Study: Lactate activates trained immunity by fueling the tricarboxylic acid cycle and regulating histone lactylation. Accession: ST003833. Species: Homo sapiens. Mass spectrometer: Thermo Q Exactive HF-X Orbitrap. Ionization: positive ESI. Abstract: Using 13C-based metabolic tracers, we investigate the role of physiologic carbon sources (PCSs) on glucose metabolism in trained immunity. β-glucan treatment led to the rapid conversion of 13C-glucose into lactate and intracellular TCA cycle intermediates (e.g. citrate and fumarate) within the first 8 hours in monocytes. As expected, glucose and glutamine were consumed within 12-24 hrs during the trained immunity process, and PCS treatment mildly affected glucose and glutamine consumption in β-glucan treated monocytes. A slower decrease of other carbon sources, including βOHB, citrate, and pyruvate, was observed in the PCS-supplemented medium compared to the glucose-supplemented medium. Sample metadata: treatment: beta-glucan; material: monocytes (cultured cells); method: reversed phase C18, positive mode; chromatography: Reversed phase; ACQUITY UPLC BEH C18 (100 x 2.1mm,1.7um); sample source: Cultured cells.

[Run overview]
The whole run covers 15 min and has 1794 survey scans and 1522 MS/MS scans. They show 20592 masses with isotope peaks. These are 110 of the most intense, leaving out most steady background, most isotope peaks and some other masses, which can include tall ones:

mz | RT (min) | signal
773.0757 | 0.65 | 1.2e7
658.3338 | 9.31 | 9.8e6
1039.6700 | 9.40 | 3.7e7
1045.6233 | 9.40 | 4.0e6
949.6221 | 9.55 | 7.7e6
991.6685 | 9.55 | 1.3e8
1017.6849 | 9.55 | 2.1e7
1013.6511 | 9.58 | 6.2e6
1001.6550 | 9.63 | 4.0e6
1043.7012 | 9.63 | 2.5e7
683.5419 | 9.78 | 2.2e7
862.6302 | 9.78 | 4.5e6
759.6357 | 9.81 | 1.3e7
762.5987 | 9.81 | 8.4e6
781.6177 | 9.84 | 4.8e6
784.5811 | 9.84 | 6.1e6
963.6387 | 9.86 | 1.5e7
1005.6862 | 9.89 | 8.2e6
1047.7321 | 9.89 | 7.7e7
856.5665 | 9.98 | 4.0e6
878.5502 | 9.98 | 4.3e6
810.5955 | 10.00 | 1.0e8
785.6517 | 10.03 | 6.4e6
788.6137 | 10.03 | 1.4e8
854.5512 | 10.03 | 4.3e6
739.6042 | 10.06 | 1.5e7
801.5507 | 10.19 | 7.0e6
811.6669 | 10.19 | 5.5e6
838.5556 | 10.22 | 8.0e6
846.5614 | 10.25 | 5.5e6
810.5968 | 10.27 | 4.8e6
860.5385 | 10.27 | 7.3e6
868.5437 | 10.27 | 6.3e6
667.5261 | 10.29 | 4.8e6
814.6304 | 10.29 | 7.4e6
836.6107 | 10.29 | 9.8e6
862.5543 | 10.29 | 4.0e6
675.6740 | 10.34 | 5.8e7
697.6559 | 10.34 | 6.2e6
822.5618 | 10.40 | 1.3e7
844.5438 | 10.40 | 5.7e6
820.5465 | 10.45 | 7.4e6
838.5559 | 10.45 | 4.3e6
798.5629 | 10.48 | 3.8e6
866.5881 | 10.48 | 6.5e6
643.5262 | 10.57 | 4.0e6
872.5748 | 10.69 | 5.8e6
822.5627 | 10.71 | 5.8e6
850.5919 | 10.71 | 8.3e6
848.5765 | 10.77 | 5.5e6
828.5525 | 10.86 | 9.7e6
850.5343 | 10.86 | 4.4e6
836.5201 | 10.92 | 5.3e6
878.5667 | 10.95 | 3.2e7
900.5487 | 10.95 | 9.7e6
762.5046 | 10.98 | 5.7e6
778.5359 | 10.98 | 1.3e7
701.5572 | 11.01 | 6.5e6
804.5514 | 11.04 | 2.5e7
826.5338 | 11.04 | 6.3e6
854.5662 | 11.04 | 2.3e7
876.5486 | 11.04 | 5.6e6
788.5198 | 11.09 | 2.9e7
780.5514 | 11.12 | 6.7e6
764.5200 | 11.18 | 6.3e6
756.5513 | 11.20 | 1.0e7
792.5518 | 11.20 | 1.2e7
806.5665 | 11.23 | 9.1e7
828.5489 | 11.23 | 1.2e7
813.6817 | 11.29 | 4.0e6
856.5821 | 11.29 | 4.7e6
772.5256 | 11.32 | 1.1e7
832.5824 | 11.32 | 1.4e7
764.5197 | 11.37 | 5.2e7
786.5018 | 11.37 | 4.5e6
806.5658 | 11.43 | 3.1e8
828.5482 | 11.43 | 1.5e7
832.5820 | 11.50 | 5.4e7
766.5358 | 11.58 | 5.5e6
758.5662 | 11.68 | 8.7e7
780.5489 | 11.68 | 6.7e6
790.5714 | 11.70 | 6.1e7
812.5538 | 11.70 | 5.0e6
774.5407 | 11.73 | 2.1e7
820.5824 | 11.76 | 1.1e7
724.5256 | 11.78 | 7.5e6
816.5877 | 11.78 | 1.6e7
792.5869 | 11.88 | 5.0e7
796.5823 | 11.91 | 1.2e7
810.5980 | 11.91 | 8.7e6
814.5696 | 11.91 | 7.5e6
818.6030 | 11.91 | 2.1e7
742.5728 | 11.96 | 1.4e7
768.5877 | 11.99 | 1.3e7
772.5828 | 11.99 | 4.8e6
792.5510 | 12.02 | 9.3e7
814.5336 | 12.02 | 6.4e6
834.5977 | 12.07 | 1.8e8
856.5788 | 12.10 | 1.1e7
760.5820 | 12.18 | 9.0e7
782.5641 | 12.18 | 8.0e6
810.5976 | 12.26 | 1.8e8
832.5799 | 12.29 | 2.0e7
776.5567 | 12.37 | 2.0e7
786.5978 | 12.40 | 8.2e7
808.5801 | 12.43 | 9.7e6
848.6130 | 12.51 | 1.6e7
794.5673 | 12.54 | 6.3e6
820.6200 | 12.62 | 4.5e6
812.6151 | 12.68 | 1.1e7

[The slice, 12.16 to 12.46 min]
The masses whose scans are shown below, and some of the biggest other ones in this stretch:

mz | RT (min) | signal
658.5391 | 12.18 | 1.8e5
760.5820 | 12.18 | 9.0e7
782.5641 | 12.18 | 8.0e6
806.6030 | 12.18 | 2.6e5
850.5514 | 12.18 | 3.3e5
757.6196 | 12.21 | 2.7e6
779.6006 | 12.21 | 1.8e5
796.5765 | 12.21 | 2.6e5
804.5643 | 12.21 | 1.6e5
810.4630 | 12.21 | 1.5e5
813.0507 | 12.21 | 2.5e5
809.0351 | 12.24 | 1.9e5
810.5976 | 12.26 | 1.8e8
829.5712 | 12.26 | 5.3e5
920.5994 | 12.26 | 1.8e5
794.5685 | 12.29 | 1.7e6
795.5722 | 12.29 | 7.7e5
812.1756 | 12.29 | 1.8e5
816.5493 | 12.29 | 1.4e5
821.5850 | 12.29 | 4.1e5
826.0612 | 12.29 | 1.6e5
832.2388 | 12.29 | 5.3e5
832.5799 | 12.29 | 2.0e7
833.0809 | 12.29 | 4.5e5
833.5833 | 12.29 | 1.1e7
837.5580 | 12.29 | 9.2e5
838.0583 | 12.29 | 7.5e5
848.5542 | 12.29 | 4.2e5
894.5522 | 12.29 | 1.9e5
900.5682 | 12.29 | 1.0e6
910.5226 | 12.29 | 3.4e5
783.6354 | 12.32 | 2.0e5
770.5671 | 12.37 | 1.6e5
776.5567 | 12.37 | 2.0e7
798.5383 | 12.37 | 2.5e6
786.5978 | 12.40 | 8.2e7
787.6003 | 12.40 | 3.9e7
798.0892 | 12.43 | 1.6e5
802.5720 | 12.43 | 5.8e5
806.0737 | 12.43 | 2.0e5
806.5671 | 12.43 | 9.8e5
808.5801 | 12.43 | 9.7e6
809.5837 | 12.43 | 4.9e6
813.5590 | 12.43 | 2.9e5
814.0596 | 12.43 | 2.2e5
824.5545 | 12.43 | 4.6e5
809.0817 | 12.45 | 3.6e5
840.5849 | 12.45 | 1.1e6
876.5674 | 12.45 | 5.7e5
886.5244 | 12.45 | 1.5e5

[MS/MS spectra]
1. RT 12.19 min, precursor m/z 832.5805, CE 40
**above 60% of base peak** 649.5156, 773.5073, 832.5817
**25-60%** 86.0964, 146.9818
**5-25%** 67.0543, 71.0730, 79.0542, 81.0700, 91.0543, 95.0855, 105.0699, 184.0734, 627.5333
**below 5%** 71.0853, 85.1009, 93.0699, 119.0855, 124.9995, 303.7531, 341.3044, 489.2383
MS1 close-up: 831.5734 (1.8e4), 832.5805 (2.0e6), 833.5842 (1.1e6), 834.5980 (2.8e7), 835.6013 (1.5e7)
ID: The ion is C46H84NNaO8P+. Class: Glycerophospholipids.
Fragment ions:
- 67.0543: C5H7+
- 79.0542: C6H7+
- 81.0700: C6H9+
- 86.0964: C5H12N+
- 91.0543: C7H7+
- 95.0855: C7H11+
- 105.0699: C8H9+
- 119.0855: C9H11+
- 146.9818: C2H5NaO4P+
- 773.5073: C43H75NaO8P+ (loss of C3H9N)
- 832.5817: C46H84NNaO8P+ precursor

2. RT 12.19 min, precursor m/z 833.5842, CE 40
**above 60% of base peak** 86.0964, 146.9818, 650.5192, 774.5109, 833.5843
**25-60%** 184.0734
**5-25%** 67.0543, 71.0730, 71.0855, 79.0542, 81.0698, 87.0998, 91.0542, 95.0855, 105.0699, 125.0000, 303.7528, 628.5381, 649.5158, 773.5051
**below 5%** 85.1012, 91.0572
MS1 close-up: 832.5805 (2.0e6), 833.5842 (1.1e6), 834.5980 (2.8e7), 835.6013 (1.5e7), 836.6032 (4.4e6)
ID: Lipid PC 38:4 (C46H84NO8P, [M+Na]+); chains and positions are not fixed. What was isolated is the M+1 isotope of that ion.

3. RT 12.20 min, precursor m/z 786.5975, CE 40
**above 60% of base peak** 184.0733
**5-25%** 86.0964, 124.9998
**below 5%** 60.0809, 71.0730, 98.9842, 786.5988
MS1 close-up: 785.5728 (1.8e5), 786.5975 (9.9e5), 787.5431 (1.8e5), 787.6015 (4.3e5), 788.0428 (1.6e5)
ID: Lipid: PC 36:2 (C44H84NO8P, [M+H]+). Sum composition; the individual chains are not resolved.
Fragment ions:
- 86.0964: C5H12N+
- 786.5988: C44H85NO8P+ precursor

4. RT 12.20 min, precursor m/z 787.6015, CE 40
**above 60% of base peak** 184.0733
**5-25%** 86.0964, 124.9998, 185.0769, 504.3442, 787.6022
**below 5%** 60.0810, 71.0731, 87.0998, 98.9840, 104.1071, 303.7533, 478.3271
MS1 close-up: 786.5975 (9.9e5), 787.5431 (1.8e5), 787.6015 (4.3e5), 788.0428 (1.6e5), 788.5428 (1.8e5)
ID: The ion is C44H85NO8P+. Class: Glycerophospholipids. What was isolated is the M+1 isotope of that ion.

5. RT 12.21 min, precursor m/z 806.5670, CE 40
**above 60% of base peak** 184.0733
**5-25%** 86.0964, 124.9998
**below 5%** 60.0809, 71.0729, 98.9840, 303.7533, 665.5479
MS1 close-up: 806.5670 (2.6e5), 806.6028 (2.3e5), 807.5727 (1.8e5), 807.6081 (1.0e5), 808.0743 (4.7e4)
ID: Lipid: PC 38:6 (C46H80NO8P, [M+H]+). Sum composition; the individual chains are not resolved.
Fragment ions:
- 86.0964: C5H12N+

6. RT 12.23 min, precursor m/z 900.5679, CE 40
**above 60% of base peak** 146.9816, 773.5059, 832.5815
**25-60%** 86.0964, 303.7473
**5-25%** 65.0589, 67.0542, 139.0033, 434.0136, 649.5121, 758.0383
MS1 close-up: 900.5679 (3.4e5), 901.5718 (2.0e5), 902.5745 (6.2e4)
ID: Small ions: 86.0964 C5H12N+, 67.0542 C5H7+.

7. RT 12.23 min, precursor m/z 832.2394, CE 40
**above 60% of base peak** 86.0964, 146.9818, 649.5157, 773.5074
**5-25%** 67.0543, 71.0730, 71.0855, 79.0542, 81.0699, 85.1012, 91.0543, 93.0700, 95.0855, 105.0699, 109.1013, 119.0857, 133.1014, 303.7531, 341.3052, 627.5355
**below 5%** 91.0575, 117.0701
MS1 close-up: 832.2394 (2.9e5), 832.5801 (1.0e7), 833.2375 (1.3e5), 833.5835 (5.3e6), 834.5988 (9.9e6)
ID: Small ions: 133.1014 C10H13+, 119.0857 C9H11+, 109.1013 C8H13+, 105.0699 C8H9+, 95.0855 C7H11+, 93.0700 C7H9+, 91.0543 C7H7+, 86.0964 C5H12N+, 85.1012 C6H13+, 81.0699 C6H9+, 79.0542 C6H7+, 71.0855 C5H11+, 67.0543 C5H7+. The spectrum may be mixed.

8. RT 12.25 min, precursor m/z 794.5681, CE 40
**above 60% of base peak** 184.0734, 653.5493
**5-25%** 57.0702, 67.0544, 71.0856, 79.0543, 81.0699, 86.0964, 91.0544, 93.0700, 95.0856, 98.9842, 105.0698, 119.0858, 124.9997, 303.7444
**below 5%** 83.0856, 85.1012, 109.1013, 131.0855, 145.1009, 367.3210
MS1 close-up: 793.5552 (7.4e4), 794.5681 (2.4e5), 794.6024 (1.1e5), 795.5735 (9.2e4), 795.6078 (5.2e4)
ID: The ion is C45H81NO8P+. Class: Glycerophospholipids.
Fragment ions:
- 57.0702: C4H9+
- 67.0544: C5H7+
- 71.0856: C5H11+
- 79.0543: C6H7+
- 81.0699: C6H9+
- 86.0964: C5H12N+
- 91.0544: C7H7+
- 93.0700: C7H9+
- 95.0856: C7H11+
- 98.9842: H4O4P+
- 105.0698: C8H9+
- 119.0858: C9H11+
- 131.0855: C10H11+
- 653.5493: C43H73O4+

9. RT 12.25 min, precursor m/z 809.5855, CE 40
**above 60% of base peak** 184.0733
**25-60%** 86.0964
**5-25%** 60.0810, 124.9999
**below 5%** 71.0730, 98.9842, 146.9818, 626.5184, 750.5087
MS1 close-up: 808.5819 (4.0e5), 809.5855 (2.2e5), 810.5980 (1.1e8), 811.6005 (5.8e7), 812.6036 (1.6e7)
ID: Ion formula probably C44H84NNaO8P+. Class: Glycerophospholipids. What was isolated is the M+1 isotope of that ion. The spectrum may be mixed.

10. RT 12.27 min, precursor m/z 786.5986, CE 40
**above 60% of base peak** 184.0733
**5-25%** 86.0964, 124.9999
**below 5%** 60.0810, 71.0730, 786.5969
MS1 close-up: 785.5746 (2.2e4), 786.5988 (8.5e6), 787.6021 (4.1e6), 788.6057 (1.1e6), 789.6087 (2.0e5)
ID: Fragments are those of a phosphatidylcholine. Mass fits PC 36:2, C44H84NO8P, as [M+H]+. Sum composition; the individual chains are not resolved.
Fragment ions:
- 86.0964: C5H12N+
- 786.5969: C44H85NO8P+ precursor

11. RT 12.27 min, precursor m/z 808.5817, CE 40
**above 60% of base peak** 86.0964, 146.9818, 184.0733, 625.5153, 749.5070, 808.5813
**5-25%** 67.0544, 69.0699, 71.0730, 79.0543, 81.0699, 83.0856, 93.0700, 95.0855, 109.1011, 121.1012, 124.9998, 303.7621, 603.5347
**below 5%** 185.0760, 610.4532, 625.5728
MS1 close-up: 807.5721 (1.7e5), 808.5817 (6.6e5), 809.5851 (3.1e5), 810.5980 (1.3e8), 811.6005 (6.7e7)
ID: Elutes with scan 3, and together they fit one molecule, C44H84NO8P, as [M+H]+ there and [M+Na]+ here. So this ion is probably C44H84NNaO8P+.
Fragment ions:
- 67.0544: C5H7+
- 69.0699: C5H9+
- 79.0543: C6H7+
- 81.0699: C6H9+
- 83.0856: C6H11+
- 86.0964: C5H12N+
- 93.0700: C7H9+
- 95.0855: C7H11+
- 109.1011: C8H13+
- 121.1012: C9H13+
- 146.9818: C2H5NaO4P+
- 749.5070: C41H75NaO8P+ (loss of C3H9N)
- 808.5813: C44H84NNaO8P+ precursor

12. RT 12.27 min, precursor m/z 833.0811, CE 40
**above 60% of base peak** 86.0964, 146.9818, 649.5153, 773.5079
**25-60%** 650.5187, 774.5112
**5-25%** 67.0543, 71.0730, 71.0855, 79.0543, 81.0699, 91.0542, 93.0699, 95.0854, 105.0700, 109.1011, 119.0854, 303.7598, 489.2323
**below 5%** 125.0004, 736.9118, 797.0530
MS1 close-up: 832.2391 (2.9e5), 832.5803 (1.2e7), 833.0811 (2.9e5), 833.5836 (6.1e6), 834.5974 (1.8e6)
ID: Small ions: 119.0854 C9H11+, 109.1011 C8H13+, 105.0700 C8H9+, 95.0854 C7H11+, 93.0699 C7H9+, 91.0542 C7H7+, 86.0964 C5H12N+, 81.0699 C6H9+, 79.0543 C6H7+, 71.0855 C5H11+, 67.0543 C5H7+. The spectrum may be mixed.

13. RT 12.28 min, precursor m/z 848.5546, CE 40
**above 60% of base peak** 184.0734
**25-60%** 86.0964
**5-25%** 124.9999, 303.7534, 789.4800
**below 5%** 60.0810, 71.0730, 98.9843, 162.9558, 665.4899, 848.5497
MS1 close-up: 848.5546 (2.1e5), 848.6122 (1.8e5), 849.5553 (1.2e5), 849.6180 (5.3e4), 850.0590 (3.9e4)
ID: Appears at about the same time as scan 1, and the two masses fit one molecule, C46H84NO8P, as [M+Na]+ there and [M+K]+ here. Probably PC 38:4, C46H84NO8P, as [M+K]+. Another ion of the same compound would help confirm this.
Fragment ions:
- 86.0964: C5H12N+
- 162.9558: C2H5KO4P+
- 789.4800: C43H75KO8P+ (loss of C3H9N)
- 848.5497: C46H84KNO8P+ precursor

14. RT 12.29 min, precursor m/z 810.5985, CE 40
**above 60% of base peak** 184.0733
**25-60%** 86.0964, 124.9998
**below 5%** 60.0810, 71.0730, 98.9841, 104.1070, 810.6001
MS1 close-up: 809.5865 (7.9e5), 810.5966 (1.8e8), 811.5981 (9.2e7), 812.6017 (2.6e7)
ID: Elutes with scan 13, and together they fit one molecule, C46H84NO8P, as [M+K]+ there and [M+H]+ here. Lipid: PC 38:4 (C46H84NO8P, [M+H]+).
Fragment ions:
- 60.0810: C3H10N+
- 86.0964: C5H12N+
- 810.6001: C46H85NO8P+ precursor

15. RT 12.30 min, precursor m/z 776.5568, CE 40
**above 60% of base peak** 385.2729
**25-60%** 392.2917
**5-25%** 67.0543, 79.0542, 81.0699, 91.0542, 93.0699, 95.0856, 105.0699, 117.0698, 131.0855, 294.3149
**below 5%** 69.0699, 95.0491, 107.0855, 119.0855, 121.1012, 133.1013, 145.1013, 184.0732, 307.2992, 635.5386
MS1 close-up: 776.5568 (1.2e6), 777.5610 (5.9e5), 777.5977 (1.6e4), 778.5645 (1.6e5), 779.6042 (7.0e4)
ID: The ion is C45H79NO7P+. Class: Glycerophospholipids.
Fragment ions:
- 67.0543: C5H7+
- 79.0542: C6H7+
- 81.0699: C6H9+
- 91.0542: C7H7+
- 93.0699: C7H9+
- 95.0856: C7H11+
- 105.0699: C8H9+
- 107.0855: C8H11+
- 117.0698: C9H9+
- 119.0855: C9H11+
- 131.0855: C10H11+
- 294.3149: C20H40N+
- 307.2992: C21H39O+
- 392.2917: C20H43NO4P+

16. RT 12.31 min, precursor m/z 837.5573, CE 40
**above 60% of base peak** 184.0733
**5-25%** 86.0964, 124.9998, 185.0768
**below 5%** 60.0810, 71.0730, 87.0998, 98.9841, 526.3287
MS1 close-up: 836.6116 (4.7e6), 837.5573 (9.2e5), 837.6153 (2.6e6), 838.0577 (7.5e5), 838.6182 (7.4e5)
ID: Likely multiply charged ion. Another ion of the same compound would help confirm this. The spectrum may be mixed.

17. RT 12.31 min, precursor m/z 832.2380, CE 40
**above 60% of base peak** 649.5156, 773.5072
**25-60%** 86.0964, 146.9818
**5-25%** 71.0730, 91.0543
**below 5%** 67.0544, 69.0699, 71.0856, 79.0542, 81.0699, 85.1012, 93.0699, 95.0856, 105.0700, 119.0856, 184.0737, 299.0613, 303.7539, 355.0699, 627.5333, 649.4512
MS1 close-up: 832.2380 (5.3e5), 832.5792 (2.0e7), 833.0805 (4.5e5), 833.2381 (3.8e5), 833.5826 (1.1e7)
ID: Small ions: 91.0543 C7H7+, 86.0964 C5H12N+. The spectrum may be mixed.

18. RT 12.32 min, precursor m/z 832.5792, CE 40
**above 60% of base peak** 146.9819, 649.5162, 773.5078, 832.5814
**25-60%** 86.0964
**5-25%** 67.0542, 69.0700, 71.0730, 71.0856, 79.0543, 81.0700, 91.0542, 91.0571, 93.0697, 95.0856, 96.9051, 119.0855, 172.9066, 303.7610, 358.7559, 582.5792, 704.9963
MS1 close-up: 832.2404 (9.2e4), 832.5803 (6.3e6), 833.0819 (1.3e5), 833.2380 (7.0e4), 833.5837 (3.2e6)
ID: Appears at about the same time as scan 13, and together they fit one molecule, C46H84NO8P, as [M+K]+ there and [M+Na]+ here. That would make the ion C46H84NNaO8P+.
Fragment ions:
- 67.0542: C5H7+
- 69.0700: C5H9+
- 71.0856: C5H11+
- 79.0543: C6H7+
- 81.0700: C6H9+
- 86.0964: C5H12N+
- 91.0542: C7H7+
- 93.0697: C7H9+
- 95.0856: C7H11+
- 119.0855: C9H11+
- 146.9819: C2H5NaO4P+
- 582.5792: C37H76NO3+
- 773.5078: C43H75NaO8P+ (loss of C3H9N)
- 832.5814: C46H84NNaO8P+ precursor

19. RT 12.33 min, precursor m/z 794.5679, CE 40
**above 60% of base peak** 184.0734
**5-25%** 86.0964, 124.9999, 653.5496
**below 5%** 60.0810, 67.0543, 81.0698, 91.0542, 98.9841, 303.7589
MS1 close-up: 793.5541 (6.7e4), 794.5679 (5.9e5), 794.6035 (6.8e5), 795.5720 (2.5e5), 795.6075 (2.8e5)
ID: Ion formula probably C45H81NO8P+. The spectrum may be mixed.
Fragment ions:
- 86.0964: C5H12N+
- 653.5496: C43H73O4+

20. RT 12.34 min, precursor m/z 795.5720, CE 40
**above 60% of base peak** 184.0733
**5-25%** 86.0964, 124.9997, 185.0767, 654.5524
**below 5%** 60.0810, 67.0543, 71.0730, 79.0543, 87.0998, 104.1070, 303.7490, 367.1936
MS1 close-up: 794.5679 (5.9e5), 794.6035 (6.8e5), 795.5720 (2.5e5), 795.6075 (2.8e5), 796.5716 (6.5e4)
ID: Small ions: 86.0964 C5H12N+. The spectrum may be mixed.

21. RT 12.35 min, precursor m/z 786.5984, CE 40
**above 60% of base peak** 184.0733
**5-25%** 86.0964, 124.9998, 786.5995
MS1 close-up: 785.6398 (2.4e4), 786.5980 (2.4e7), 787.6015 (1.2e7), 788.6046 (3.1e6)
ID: The ion is C44H85NO8P+. Class: Glycerophospholipids.
Fragment ions:
- 86.0964: C5H12N+
- 786.5995: C44H85NO8P+ precursor

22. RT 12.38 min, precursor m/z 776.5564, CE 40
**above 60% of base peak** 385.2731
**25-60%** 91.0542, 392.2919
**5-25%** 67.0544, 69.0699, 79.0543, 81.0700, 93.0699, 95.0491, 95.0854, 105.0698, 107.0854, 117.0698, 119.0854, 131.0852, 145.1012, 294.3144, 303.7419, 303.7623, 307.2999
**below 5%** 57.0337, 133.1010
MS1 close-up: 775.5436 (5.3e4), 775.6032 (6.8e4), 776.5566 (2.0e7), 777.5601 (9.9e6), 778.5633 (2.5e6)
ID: The ion is C45H79NO7P+. Class: Glycerophospholipids.
Fragment ions:
- 57.0337: C3H5O+
- 67.0544: C5H7+
- 69.0699: C5H9+
- 79.0543: C6H7+
- 81.0700: C6H9+
- 91.0542: C7H7+
- 93.0699: C7H9+
- 95.0491: C6H7O+
- 95.0854: C7H11+
- 105.0698: C8H9+
- 107.0854: C8H11+
- 117.0698: C9H9+
- 119.0854: C9H11+
- 131.0852: C10H11+
- 133.1010: C10H13+
- 145.1012: C11H13+
- 294.3144: C20H40N+
- 307.2999: C21H39O+
- 392.2919: C20H43NO4P+

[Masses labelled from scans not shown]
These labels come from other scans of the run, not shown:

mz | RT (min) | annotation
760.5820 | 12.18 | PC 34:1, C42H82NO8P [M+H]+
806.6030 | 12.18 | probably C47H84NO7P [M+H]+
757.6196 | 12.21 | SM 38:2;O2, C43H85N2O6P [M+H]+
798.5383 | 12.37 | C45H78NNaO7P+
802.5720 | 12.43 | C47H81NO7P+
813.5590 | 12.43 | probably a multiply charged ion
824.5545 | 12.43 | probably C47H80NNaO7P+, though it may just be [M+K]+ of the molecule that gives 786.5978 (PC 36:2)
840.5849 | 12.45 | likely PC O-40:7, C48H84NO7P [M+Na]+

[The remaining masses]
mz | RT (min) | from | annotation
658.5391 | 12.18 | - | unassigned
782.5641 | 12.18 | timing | probably [M+Na]+ of the molecule that gives 760.5820 (PC 34:1)
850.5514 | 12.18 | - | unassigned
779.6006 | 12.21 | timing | probably [M+Na]+ of the molecule that gives 757.6196 (SM 38:2;O2)
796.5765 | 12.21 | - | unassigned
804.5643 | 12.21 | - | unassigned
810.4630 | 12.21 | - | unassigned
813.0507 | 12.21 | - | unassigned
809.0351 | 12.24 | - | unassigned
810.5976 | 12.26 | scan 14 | PC 38:4, C46H84NO8P [M+H]+
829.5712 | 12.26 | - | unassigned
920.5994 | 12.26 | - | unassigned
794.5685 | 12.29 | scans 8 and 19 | C45H81NO8P+
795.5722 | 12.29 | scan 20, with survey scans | probably an isotope peak of 794.5685
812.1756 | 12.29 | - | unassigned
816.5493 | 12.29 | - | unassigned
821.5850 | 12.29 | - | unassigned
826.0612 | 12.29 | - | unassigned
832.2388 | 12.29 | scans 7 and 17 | unassigned
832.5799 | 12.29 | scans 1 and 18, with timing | probably [M+Na]+ of the molecule that gives 810.5976 (PC 38:4)
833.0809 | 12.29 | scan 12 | unassigned
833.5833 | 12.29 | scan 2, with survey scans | probably an isotope peak of 832.5799
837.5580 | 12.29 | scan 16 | probably a multiply charged ion
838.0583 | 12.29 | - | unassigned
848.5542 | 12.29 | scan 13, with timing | probably [M+K]+ of the molecule that gives 810.5976 (PC 38:4)
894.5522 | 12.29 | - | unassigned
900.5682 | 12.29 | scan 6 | unassigned
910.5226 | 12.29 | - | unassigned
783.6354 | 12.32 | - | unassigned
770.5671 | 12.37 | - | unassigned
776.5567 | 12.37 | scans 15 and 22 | C45H79NO7P+
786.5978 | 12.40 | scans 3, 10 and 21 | PC 36:2, C44H84NO8P [M+H]+
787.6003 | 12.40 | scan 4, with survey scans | probably an isotope peak of 786.5978
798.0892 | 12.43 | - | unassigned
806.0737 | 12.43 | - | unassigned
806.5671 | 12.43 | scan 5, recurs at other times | PC 38:6, C46H80NO8P [M+H]+ (perhaps background, or a peak's tail)
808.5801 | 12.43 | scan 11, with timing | probably [M+Na]+ of the molecule that gives 786.5978 (PC 36:2)
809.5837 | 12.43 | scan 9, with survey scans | probably an isotope peak of 808.5801
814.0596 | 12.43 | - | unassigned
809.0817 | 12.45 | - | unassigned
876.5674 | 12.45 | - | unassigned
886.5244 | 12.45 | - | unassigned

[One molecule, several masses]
- At 12.18 min, 2 masses probably come from one molecule, PC 34:1 (C42H82NO8P): 760.5820 [M+H]+ and 782.5641 [M+Na]+.
- At 12.21 min, 2 masses probably come from one molecule, SM 38:2;O2 (C43H85N2O6P): 757.6196 [M+H]+ and 779.6006 [M+Na]+.
- At 12.26 min, 3 masses probably come from one molecule, PC 38:4 (C46H84NO8P): 810.5976 [M+H]+, 832.5799 [M+Na]+ and 848.5542 [M+K]+.
- At 12.40 min, 2 masses probably come from one molecule, PC 36:2 (C44H84NO8P): 786.5978 [M+H]+ and 808.5801 [M+Na]+.